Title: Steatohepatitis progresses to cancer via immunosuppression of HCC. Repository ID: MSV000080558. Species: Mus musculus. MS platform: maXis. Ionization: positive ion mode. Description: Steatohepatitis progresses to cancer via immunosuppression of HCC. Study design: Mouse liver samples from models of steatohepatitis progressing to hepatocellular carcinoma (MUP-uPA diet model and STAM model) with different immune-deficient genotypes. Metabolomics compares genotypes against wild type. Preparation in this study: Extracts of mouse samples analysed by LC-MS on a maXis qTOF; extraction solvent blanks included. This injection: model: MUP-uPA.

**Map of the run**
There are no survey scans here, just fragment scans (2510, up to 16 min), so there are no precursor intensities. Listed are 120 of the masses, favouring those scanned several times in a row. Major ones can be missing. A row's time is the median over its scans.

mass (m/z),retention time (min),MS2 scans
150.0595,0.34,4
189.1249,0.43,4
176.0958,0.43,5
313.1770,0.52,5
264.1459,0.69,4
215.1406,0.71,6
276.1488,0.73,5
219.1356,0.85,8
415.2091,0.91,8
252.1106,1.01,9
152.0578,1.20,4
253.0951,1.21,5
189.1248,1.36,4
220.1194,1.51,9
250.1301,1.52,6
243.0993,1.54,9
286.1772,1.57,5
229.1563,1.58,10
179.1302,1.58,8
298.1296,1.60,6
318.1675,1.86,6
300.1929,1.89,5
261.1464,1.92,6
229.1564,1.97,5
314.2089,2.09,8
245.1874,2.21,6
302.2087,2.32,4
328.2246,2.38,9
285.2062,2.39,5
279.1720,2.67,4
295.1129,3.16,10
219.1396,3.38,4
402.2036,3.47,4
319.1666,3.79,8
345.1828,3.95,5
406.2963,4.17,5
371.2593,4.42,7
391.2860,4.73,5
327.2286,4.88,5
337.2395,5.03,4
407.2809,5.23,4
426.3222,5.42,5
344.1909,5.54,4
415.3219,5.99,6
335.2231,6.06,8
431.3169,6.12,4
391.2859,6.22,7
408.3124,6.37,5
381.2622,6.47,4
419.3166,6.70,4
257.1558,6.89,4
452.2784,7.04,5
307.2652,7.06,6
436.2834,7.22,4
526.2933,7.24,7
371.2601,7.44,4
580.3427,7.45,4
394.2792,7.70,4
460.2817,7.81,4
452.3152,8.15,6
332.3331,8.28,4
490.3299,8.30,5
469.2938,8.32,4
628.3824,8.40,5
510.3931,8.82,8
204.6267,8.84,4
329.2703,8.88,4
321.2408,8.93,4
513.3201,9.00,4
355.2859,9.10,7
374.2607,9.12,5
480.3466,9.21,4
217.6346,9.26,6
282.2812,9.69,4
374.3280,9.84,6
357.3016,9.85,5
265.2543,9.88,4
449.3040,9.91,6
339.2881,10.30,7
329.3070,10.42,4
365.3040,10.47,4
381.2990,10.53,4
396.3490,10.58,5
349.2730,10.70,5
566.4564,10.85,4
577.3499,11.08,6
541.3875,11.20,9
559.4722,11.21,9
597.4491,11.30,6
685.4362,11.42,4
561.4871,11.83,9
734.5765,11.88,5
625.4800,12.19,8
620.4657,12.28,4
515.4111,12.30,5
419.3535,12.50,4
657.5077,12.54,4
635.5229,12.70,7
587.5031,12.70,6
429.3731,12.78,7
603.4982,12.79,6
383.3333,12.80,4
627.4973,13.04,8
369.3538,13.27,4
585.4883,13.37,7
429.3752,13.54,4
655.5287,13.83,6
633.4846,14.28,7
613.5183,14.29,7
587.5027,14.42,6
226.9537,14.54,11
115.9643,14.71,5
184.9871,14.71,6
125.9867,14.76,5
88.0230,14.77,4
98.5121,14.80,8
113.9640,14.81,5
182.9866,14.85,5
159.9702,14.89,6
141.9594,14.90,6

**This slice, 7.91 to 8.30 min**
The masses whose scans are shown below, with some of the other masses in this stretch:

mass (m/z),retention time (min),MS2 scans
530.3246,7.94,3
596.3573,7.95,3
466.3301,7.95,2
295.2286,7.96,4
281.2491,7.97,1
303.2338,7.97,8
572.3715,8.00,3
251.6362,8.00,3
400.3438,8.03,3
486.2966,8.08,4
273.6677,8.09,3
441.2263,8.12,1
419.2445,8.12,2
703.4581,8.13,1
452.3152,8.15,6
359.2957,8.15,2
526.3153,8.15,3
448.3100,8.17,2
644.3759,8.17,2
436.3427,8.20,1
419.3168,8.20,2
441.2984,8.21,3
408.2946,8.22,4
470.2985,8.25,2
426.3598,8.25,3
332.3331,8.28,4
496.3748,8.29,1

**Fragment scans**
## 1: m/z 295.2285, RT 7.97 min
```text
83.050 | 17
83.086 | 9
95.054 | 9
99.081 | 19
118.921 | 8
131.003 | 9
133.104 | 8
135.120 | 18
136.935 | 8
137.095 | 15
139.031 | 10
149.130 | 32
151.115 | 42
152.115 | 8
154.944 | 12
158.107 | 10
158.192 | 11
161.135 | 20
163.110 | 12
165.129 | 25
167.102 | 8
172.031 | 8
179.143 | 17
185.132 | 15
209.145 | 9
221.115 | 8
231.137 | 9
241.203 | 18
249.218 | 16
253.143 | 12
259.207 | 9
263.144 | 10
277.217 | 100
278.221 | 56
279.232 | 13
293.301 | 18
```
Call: Precursor loses H2O to 277.217. Fragment formulas: 277.217 C18H29O2+, 165.129 C11H17O+. The ion is C18H31O3+. Much of the strong signal is not assigned to this ion.

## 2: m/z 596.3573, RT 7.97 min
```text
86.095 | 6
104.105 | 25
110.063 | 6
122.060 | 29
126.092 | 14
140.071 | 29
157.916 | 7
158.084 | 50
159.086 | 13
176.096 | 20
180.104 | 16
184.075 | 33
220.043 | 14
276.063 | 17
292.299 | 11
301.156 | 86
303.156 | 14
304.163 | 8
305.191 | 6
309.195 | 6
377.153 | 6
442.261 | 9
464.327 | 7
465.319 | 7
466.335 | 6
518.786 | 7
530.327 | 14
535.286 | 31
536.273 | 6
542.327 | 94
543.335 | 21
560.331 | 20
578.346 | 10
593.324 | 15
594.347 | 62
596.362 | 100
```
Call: Precursor loses H2O to 578.346, 3 H2O to 542.327.

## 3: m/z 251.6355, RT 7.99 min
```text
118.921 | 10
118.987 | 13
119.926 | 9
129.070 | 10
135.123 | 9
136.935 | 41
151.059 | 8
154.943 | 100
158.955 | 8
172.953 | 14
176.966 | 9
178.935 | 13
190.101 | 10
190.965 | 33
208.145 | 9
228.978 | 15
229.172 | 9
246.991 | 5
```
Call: Likely inorganic or metal-containing ion. This scan alone may not settle the call.

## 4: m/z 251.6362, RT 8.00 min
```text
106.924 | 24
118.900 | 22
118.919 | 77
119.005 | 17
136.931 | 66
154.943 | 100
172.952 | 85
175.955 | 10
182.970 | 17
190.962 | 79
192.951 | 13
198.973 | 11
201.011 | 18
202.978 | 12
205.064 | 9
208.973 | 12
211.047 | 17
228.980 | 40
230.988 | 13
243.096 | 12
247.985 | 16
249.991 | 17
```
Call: Likely inorganic or metal-containing ion.

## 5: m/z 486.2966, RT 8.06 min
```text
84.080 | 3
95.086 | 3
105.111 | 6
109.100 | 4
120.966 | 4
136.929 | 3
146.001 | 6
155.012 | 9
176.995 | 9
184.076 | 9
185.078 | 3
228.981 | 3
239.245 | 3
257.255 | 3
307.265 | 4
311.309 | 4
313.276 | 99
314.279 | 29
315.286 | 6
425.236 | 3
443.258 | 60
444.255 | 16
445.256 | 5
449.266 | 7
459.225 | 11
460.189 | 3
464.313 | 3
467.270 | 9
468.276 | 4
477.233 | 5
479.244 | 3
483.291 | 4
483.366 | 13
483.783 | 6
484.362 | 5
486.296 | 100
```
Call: A weak lead: LPE O-18:2, C23H46NO6P, [M+Na]+. This scan alone may not settle the call.

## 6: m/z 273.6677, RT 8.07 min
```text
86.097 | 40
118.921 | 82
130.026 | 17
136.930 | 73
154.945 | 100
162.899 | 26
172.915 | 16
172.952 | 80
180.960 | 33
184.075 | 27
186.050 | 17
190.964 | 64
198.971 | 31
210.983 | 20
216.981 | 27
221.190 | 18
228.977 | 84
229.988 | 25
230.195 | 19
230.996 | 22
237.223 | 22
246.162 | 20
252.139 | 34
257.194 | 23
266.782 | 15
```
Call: Likely inorganic or metal-containing ion.

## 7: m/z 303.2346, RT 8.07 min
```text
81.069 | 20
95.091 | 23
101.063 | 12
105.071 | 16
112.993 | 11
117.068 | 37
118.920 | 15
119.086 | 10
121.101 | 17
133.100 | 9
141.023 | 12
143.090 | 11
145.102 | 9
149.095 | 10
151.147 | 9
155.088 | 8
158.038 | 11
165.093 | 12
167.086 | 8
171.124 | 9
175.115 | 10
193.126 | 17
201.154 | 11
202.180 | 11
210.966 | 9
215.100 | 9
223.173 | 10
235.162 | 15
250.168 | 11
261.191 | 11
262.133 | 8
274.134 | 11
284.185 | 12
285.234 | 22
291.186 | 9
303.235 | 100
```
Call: Tentative composition C20H31O2+. This scan alone may not settle the call. Much of the strong signal is not assigned to this ion.

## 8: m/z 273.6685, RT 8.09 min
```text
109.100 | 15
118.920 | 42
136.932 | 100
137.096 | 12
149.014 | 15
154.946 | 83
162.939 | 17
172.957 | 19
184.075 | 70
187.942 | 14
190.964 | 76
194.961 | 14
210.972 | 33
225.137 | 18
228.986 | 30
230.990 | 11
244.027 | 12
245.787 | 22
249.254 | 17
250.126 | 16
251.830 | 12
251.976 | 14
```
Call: Likely inorganic or metal-containing ion. This scan alone may not settle the call.

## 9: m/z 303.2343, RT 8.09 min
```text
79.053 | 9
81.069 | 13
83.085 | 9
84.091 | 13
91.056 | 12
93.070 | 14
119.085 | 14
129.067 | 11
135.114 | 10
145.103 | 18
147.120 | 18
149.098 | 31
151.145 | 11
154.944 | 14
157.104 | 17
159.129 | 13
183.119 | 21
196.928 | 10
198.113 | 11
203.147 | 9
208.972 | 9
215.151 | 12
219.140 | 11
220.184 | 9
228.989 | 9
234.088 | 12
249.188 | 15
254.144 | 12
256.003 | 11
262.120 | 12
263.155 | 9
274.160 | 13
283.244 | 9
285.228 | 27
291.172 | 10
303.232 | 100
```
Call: Fragments: 249.188 C16H25O2+, 149.098 C10H13O+, 145.103 C11H13+, 93.070 C7H9+. Tentative composition C20H31O2+.

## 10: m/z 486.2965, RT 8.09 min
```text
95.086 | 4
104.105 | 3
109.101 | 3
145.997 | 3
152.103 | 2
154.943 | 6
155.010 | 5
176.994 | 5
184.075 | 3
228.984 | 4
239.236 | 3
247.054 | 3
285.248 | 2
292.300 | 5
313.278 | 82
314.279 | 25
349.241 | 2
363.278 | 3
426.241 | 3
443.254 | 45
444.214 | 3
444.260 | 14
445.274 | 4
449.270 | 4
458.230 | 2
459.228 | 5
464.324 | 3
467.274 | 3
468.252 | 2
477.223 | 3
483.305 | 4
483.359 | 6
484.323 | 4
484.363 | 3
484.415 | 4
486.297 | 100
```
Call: A weak lead: LPE O-18:2, C23H46NO6P, [M+Na]+. This scan alone may not settle the call.

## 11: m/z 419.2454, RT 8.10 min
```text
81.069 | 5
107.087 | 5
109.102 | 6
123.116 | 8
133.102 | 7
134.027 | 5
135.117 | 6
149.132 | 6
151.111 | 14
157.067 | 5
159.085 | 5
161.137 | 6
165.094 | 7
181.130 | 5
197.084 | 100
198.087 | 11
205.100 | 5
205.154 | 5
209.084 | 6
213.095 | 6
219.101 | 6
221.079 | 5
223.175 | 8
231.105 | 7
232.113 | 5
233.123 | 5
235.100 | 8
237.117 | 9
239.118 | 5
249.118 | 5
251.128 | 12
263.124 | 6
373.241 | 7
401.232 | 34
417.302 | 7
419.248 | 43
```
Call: Tentative composition C24H35O6+. This scan alone may not settle the call.

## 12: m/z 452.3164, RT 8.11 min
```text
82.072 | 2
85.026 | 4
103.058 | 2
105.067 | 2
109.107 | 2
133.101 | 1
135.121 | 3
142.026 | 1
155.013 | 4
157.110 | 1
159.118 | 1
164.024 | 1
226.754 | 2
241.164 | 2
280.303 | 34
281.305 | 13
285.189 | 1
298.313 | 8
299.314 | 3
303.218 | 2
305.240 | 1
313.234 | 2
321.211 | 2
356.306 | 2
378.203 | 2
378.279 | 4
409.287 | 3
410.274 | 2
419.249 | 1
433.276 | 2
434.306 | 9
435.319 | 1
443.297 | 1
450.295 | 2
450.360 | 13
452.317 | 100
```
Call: Precursor loses H2O to 434.306. Tentative composition C22H47NO6P+. This scan alone may not settle the call.

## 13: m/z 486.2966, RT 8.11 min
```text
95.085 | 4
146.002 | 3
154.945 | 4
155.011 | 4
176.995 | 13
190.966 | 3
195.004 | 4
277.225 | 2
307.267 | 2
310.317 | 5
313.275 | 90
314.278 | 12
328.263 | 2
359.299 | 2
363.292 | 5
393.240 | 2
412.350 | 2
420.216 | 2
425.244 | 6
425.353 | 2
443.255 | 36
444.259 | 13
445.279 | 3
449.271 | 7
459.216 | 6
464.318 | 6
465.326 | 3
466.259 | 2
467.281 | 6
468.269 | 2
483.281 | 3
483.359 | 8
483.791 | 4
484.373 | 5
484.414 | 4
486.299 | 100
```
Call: Assigned product ions: 443.255 C21H41NaO6P+, 425.244 C21H39NaO5P+, 313.275 C19H37O3+. Probably LPE O-18:2, C23H46NO6P, as [M+Na]+.

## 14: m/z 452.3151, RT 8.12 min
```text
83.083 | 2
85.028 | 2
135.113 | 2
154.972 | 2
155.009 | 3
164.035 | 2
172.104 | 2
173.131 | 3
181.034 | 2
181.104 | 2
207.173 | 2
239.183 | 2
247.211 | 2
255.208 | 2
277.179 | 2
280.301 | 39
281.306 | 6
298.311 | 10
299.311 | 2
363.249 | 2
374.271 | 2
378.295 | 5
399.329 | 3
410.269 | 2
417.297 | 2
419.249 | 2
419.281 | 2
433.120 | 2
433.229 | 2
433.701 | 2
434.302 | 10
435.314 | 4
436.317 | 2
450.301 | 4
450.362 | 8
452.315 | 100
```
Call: Precursor loses H2O to 434.302. Tentative composition C22H47NO6P+.

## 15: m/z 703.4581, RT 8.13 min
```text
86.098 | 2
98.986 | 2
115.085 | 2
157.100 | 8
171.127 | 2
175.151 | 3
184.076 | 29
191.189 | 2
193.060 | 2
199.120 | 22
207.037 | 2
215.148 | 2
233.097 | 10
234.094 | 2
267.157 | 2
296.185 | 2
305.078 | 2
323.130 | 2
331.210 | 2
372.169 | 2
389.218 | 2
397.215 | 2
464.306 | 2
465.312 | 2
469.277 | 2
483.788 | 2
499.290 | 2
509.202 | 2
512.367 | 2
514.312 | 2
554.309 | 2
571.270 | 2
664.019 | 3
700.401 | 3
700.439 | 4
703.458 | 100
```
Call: Low-mass fragments fit 86.098 C5H12N+.

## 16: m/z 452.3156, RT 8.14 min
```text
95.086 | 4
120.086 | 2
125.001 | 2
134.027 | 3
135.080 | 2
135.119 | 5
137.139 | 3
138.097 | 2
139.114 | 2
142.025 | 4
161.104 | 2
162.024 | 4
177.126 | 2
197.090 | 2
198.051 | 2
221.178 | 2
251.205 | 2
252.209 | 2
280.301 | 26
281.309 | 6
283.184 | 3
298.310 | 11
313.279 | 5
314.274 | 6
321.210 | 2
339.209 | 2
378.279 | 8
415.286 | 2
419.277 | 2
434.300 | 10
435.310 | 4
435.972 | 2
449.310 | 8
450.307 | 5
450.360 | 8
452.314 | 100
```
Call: Assigned product ions: 434.300 C22H45NO5P+, 378.279 C19H41NO4P+, 298.310 C19H40NO+, 280.301 C19H38N+, 135.119 C10H15+, 95.086 C7H11+. Tentative composition C22H47NO6P+.

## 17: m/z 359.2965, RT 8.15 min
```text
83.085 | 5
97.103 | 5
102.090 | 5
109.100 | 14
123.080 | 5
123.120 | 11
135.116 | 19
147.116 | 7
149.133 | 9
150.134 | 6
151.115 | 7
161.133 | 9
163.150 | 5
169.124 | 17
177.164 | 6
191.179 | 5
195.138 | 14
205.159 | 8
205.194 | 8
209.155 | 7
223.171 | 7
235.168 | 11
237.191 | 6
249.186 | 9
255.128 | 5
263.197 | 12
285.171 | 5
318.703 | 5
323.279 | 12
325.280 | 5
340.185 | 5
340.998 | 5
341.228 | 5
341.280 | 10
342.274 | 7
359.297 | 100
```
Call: Fragments: 195.138 C12H19O2+, 169.124 C10H17O2+, 149.133 C11H17+, 135.116 C10H15+. The ion is C24H39O2+.

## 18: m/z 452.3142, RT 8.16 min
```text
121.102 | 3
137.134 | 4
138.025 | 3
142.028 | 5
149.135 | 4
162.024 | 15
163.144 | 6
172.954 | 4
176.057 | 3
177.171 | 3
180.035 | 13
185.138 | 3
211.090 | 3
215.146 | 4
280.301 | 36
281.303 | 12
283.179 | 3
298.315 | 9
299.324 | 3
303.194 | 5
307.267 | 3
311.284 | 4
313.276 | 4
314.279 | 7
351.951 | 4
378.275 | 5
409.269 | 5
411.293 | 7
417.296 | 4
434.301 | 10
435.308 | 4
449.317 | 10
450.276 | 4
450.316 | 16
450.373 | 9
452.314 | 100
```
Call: Tentative composition C22H47NO6P+. This scan alone may not settle the call.

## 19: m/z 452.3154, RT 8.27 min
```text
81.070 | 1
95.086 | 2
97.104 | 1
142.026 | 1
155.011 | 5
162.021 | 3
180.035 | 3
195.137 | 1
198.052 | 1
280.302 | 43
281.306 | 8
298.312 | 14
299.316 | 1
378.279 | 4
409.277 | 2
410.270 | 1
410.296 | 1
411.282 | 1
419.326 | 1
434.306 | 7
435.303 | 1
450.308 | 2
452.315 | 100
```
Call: Precursor loses H2O to 434.306. Fragments: 434.306 C22H45NO5P+, 298.312 C19H40NO+, 280.302 C19H38N+. A weak lead: LPE O-17:1, C22H46NO6P, [M+H]+.

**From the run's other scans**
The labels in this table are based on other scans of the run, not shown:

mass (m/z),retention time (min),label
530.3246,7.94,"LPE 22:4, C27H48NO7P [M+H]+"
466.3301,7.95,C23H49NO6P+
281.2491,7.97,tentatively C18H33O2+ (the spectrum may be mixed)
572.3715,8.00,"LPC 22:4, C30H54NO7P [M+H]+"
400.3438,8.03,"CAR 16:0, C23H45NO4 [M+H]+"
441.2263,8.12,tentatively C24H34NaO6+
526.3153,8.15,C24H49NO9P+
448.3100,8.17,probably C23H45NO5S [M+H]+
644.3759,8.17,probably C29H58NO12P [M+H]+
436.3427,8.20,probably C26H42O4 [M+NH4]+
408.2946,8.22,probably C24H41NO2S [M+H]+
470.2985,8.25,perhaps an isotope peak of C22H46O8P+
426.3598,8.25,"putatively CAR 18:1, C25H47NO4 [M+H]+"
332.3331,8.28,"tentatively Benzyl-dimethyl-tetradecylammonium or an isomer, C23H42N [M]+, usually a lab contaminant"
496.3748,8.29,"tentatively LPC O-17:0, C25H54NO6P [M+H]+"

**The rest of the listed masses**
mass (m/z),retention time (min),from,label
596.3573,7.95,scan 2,unknown
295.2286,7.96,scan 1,probably C18H31O3+ (the spectrum may be mixed)
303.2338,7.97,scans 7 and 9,tentatively C20H31O2+ (the spectrum may be mixed)
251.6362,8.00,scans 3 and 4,probably an inorganic or metal-containing ion
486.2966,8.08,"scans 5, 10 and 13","likely LPE O-18:2, C23H46NO6P [M+Na]+"
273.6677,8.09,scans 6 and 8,probably an inorganic or metal-containing ion
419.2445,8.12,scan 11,tentatively C24H35O6+
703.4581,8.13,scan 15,unknown
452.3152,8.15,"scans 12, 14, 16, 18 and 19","tentatively LPE O-17:1, C22H46NO6P [M+H]+"
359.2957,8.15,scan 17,probably C24H39O2+
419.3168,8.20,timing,probably [M+H]+ of the molecule that gives 436.3427 (C26H42O4)
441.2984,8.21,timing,probably [M+Na]+ of the molecule that gives 436.3427 (C26H42O4)

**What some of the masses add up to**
- At 8.20 min, 3 masses probably come from one molecule, C26H42O4: 436.3427 [M+NH4]+, 419.3168 [M+H]+ and 441.2984 [M+Na]+.